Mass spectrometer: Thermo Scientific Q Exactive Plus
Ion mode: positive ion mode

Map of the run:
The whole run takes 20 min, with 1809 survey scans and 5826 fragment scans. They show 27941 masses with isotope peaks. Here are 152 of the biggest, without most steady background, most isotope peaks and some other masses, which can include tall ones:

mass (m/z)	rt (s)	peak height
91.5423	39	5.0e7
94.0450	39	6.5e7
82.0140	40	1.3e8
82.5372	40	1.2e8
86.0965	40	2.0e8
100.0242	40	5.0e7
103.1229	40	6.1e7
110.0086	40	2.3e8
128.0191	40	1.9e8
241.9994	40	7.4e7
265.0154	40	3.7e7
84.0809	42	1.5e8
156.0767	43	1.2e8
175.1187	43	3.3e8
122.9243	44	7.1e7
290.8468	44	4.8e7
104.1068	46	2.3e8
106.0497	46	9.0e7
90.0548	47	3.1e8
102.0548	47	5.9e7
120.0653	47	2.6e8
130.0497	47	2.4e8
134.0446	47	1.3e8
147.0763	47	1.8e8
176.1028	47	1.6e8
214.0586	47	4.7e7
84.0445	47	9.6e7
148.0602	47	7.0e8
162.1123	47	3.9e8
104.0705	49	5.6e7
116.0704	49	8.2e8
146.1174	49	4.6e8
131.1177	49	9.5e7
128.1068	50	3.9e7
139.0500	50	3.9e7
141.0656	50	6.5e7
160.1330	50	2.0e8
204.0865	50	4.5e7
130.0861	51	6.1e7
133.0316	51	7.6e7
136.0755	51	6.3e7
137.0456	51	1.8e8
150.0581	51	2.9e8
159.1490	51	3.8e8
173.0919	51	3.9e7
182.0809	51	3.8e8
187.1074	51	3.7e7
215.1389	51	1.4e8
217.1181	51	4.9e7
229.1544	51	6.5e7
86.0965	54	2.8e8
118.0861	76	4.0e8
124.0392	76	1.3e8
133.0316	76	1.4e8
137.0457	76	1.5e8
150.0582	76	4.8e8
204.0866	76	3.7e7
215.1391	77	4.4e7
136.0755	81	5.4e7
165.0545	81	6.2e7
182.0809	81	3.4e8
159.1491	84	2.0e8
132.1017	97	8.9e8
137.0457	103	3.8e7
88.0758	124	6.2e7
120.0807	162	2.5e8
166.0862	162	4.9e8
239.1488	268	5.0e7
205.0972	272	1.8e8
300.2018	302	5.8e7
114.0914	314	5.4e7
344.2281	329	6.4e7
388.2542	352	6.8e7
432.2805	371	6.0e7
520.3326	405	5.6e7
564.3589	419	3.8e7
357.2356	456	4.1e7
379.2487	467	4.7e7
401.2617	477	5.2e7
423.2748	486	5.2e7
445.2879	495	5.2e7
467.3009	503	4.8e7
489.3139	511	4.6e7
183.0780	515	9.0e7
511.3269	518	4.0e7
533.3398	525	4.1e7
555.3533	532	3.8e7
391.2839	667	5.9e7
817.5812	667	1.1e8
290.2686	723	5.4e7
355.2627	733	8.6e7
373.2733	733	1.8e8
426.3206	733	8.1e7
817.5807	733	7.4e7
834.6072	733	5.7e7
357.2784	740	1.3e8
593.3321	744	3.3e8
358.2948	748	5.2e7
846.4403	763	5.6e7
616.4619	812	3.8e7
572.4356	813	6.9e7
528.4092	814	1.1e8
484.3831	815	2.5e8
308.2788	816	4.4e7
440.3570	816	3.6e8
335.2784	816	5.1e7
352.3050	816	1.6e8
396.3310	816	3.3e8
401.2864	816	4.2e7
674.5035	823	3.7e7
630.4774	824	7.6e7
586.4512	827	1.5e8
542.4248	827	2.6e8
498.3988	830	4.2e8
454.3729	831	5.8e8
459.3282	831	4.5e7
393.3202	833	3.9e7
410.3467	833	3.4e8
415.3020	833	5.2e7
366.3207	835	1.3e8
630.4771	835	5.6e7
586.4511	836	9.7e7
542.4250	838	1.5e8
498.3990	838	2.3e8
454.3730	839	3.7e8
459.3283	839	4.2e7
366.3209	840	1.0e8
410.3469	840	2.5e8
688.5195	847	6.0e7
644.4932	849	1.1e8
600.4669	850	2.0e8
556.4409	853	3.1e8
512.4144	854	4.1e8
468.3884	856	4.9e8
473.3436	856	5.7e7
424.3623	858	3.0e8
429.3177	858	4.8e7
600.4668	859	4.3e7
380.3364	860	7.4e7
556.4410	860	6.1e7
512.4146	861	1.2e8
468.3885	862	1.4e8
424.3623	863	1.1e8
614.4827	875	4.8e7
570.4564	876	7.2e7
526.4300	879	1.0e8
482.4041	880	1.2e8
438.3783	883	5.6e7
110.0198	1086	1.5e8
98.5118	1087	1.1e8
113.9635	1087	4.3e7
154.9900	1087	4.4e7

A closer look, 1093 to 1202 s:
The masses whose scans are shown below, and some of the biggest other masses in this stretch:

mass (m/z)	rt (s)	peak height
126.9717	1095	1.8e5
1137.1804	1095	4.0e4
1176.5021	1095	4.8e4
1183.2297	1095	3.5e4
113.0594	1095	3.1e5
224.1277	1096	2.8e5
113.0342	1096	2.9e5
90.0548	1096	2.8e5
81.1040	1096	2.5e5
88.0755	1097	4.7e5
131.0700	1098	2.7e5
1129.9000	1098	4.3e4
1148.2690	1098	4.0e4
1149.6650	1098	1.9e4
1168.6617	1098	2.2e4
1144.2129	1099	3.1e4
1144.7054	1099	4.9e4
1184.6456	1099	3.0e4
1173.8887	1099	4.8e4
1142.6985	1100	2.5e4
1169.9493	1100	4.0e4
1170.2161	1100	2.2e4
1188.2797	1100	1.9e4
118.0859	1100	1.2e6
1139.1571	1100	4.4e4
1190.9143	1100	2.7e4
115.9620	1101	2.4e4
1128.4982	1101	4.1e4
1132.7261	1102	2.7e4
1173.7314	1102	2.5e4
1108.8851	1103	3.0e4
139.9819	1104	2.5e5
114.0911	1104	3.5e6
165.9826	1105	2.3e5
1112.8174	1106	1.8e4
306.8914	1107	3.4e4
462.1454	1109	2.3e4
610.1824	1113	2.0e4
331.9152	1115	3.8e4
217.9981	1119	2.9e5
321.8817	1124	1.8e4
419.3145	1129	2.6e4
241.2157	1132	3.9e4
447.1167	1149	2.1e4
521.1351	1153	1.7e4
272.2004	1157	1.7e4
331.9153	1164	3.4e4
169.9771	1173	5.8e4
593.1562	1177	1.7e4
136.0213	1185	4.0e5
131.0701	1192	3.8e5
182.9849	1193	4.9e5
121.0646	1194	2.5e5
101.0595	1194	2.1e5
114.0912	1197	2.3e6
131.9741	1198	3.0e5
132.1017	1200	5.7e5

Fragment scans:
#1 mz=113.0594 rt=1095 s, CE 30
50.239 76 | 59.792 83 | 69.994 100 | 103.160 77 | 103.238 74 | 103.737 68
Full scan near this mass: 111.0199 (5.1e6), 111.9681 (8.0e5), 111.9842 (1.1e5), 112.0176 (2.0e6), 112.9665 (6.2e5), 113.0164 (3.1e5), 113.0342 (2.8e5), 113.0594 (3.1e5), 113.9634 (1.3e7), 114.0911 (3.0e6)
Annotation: Ion formula probably C6H9O2+. This scan alone may not settle the call. Much of the strong signal is not assigned to this ion. The spectrum may be mixed.

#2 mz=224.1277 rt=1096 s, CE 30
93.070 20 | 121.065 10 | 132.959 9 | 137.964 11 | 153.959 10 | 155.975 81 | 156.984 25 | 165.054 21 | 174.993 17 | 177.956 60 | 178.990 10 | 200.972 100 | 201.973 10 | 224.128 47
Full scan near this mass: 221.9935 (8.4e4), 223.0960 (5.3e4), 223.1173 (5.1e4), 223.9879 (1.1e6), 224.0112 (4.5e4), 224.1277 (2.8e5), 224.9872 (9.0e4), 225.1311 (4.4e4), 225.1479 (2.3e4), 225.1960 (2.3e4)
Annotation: Ion formula probably C12H18NO3+. This scan alone may not settle the call. Much of the strong signal is not assigned to this ion. The spectrum may be mixed.

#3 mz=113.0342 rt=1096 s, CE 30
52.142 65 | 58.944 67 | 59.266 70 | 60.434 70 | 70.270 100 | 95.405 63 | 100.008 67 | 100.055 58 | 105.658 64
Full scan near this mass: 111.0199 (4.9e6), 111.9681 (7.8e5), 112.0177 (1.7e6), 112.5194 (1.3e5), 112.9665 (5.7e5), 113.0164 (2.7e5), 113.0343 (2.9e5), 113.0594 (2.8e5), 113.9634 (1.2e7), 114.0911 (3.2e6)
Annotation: Ion formula probably C4H5N2O2+. Much of the strong signal is not assigned to this ion. The spectrum may be mixed.

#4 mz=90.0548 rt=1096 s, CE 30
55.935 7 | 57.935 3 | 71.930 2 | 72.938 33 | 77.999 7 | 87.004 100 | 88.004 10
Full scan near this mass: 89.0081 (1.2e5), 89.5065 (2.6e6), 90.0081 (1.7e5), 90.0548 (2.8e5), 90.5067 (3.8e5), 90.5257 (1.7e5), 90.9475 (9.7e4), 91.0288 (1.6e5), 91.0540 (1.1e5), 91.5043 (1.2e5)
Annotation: Composition C3H8NO2+; not identified further. Much of the strong signal is not assigned to this ion. The spectrum may be mixed.

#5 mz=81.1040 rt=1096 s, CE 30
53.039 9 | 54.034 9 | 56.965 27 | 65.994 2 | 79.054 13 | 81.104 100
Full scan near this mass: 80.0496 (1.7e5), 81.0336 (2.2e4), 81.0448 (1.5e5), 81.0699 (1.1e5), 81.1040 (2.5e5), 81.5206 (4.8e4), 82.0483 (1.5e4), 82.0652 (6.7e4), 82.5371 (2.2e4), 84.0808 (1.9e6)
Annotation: Not annotated. The spectrum may be mixed.

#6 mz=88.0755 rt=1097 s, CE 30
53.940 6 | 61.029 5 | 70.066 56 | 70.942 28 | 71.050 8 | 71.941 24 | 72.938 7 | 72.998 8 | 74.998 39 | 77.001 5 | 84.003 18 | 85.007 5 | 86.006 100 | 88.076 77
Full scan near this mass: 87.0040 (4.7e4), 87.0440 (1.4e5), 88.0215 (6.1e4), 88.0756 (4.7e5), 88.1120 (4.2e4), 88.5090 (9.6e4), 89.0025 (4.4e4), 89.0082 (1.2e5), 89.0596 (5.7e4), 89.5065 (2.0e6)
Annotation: Ion formula probably C4H10NO+. This spectrum alone may not be enough to confirm it. Much of the strong signal is not assigned to this ion.

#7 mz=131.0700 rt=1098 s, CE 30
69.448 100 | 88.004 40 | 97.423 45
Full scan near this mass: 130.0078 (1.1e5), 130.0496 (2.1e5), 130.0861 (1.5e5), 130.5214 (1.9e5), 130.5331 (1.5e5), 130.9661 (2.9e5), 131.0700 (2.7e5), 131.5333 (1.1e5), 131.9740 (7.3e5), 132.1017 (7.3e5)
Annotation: Ion formula probably C6H11O3+. This scan alone may not settle the call. Much of the strong signal is not assigned to this ion. The spectrum may be mixed.

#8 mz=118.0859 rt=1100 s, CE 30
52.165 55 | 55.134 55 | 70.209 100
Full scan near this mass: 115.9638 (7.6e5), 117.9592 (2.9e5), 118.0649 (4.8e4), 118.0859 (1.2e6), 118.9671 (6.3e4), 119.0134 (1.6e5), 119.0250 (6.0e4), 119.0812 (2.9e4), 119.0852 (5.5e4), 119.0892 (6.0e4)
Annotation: Composition C5H12NO2+; not identified further. This scan alone may not settle the call. Much of the strong signal is not assigned to this ion.

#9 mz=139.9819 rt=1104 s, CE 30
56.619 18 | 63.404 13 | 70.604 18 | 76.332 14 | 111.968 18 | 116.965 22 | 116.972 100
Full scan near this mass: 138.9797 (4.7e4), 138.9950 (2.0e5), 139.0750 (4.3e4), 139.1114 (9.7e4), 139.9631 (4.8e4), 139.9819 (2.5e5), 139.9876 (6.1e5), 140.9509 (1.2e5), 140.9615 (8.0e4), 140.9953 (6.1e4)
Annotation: Reads as inorganic or metal-containing ion. This scan alone may not settle the call. (p = 0.78) The spectrum may be mixed.

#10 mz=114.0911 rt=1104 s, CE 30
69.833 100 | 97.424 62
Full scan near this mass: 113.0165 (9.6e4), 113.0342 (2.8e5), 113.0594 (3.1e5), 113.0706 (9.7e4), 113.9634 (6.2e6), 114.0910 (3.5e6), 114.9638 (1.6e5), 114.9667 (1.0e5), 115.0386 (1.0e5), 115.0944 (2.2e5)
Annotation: Ion formula probably C6H12NO+. Another ion of the same compound would help confirm this. Much of the strong signal is not assigned to this ion. The spectrum may be mixed.

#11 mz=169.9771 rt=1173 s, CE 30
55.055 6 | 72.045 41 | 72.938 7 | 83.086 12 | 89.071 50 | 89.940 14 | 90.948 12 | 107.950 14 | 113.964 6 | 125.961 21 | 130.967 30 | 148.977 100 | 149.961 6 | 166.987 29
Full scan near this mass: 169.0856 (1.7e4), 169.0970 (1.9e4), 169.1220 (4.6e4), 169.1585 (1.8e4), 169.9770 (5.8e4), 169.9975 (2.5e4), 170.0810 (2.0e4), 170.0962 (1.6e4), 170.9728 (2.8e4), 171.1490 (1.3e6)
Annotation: Reads as inorganic or metal-containing ion. (p = 0.80) The spectrum may be mixed.

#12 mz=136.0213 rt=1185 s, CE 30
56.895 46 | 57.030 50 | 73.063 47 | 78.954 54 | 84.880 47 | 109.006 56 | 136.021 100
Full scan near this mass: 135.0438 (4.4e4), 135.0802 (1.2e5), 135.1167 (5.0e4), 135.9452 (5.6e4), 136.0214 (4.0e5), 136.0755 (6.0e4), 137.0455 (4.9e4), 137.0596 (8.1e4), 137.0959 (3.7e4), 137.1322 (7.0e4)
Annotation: Ion formula probably C7H6NS+. Much of the strong signal is not assigned to this ion.

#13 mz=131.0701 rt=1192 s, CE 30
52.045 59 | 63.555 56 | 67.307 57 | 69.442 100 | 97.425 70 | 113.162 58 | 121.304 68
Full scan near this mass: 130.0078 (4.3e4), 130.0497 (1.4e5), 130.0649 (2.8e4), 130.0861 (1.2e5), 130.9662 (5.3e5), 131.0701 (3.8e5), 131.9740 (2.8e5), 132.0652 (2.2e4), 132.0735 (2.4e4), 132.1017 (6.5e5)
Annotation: Ion formula probably C6H11O3+. Another ion of the same compound would help confirm this. Much of the strong signal is not assigned to this ion. The spectrum may be mixed.

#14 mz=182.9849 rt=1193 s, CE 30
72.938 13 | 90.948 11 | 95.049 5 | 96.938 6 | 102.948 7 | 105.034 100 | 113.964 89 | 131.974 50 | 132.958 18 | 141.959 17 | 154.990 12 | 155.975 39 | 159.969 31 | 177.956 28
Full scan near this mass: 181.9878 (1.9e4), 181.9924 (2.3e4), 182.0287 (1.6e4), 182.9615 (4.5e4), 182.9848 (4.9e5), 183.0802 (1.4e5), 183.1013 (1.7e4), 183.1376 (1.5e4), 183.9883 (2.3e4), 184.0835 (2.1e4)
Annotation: Reads as inorganic or metal-containing ion. (p = 0.80)

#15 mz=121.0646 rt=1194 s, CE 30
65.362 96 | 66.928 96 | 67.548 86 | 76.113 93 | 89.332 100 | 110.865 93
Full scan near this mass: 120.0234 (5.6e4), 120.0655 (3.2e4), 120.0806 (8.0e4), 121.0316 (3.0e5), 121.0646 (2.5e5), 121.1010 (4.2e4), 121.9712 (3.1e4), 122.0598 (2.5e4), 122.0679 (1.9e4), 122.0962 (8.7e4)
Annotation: Composition C8H9O+; not identified further. Possibly formed in the source. Much of the strong signal is not assigned to this ion. The spectrum may be mixed.

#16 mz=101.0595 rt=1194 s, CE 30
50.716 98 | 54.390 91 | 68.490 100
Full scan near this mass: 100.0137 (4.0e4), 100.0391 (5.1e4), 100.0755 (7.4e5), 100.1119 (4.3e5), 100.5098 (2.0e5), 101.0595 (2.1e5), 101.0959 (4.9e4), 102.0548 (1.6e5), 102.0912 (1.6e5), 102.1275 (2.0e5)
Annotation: Ion formula probably C5H9O2+. Another ion of the same compound would help confirm this. Much of the strong signal is not assigned to this ion. The spectrum may be mixed.

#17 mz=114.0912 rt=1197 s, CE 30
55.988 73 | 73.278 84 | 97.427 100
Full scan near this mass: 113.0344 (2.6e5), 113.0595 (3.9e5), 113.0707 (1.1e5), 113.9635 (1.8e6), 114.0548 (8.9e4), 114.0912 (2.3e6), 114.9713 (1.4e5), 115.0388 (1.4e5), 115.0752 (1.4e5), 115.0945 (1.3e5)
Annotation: Ion formula probably C6H12NO+. This scan alone may not settle the call. Much of the strong signal is not assigned to this ion.

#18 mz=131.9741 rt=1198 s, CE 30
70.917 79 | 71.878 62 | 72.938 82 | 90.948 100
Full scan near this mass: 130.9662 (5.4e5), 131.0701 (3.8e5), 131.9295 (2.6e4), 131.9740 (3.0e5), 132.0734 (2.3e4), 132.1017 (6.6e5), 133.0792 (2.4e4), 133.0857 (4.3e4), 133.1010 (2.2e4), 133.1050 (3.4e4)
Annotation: Reads as inorganic or metal-containing ion. (p = 0.65) The spectrum may be mixed.

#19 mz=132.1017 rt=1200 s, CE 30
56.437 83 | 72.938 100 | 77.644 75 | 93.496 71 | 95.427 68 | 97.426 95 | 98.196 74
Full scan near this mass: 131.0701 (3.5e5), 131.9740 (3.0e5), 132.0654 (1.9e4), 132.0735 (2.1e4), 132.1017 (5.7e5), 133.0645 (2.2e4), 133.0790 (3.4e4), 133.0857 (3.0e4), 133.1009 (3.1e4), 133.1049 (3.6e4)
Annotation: Ion formula probably C6H14NO2+. This scan alone may not settle the call. Much of the strong signal is not assigned to this ion.

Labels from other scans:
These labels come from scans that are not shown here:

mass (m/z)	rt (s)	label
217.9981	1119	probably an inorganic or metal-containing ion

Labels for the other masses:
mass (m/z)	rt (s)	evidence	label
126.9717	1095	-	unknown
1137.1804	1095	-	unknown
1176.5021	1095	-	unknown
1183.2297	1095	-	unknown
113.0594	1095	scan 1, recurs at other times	tentatively C6H9O2+ (the spectrum may be mixed) (perhaps background, or a peak's tail)
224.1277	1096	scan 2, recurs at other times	tentatively C12H18NO3+ (the spectrum may be mixed) (perhaps background, or a peak's tail)
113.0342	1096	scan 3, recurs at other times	tentatively C4H5N2O2+ (the spectrum may be mixed) (perhaps background, or a peak's tail)
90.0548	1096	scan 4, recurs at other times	probably C3H8NO2+ (the spectrum may be mixed) (perhaps background, or a peak's tail)
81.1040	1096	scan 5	unknown
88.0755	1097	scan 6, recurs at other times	tentatively C4H10NO+ (the spectrum may be mixed) (perhaps background, or a peak's tail)
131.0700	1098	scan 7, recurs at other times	tentatively C6H11O3+ (the spectrum may be mixed) (perhaps background, or a peak's tail)
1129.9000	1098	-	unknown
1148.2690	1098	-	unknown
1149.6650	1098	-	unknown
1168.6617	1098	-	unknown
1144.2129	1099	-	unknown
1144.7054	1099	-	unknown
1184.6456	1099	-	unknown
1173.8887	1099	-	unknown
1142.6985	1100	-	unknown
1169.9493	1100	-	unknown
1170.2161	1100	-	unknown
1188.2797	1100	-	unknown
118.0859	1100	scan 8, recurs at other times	probably C5H12NO2+ (the spectrum may be mixed) (perhaps background, or a peak's tail)
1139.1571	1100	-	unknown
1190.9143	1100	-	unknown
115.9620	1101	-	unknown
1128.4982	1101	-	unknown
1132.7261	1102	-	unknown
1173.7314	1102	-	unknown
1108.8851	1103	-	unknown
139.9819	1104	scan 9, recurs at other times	probably an inorganic or metal-containing ion (perhaps background, or a peak's tail)
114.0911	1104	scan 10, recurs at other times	tentatively C6H12NO+ (the spectrum may be mixed) (perhaps background, or a peak's tail)
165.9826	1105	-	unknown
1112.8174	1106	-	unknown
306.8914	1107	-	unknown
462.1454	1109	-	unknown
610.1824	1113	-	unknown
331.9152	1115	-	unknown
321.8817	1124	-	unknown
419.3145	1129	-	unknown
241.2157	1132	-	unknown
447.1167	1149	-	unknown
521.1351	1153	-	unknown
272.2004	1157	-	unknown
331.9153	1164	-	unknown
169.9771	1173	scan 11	probably an inorganic or metal-containing ion
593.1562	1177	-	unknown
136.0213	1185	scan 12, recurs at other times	tentatively C7H6NS+ (the spectrum may be mixed) (perhaps background, or a peak's tail)
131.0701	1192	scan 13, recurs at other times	tentatively C6H11O3+ (the spectrum may be mixed) (perhaps background, or a peak's tail)
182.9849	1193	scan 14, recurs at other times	probably an inorganic or metal-containing ion (perhaps background, or a peak's tail)
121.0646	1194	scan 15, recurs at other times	probably C8H9O+ (the spectrum may be mixed) (perhaps background, or a peak's tail)
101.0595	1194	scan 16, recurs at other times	tentatively C5H9O2+ (the spectrum may be mixed) (perhaps background, or a peak's tail)
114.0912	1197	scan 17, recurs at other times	tentatively C6H12NO+ (the spectrum may be mixed) (perhaps background, or a peak's tail)
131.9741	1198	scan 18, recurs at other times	probably an inorganic or metal-containing ion (perhaps background, or a peak's tail)
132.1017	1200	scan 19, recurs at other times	tentatively C6H14NO2+ (the spectrum may be mixed) (perhaps background, or a peak's tail)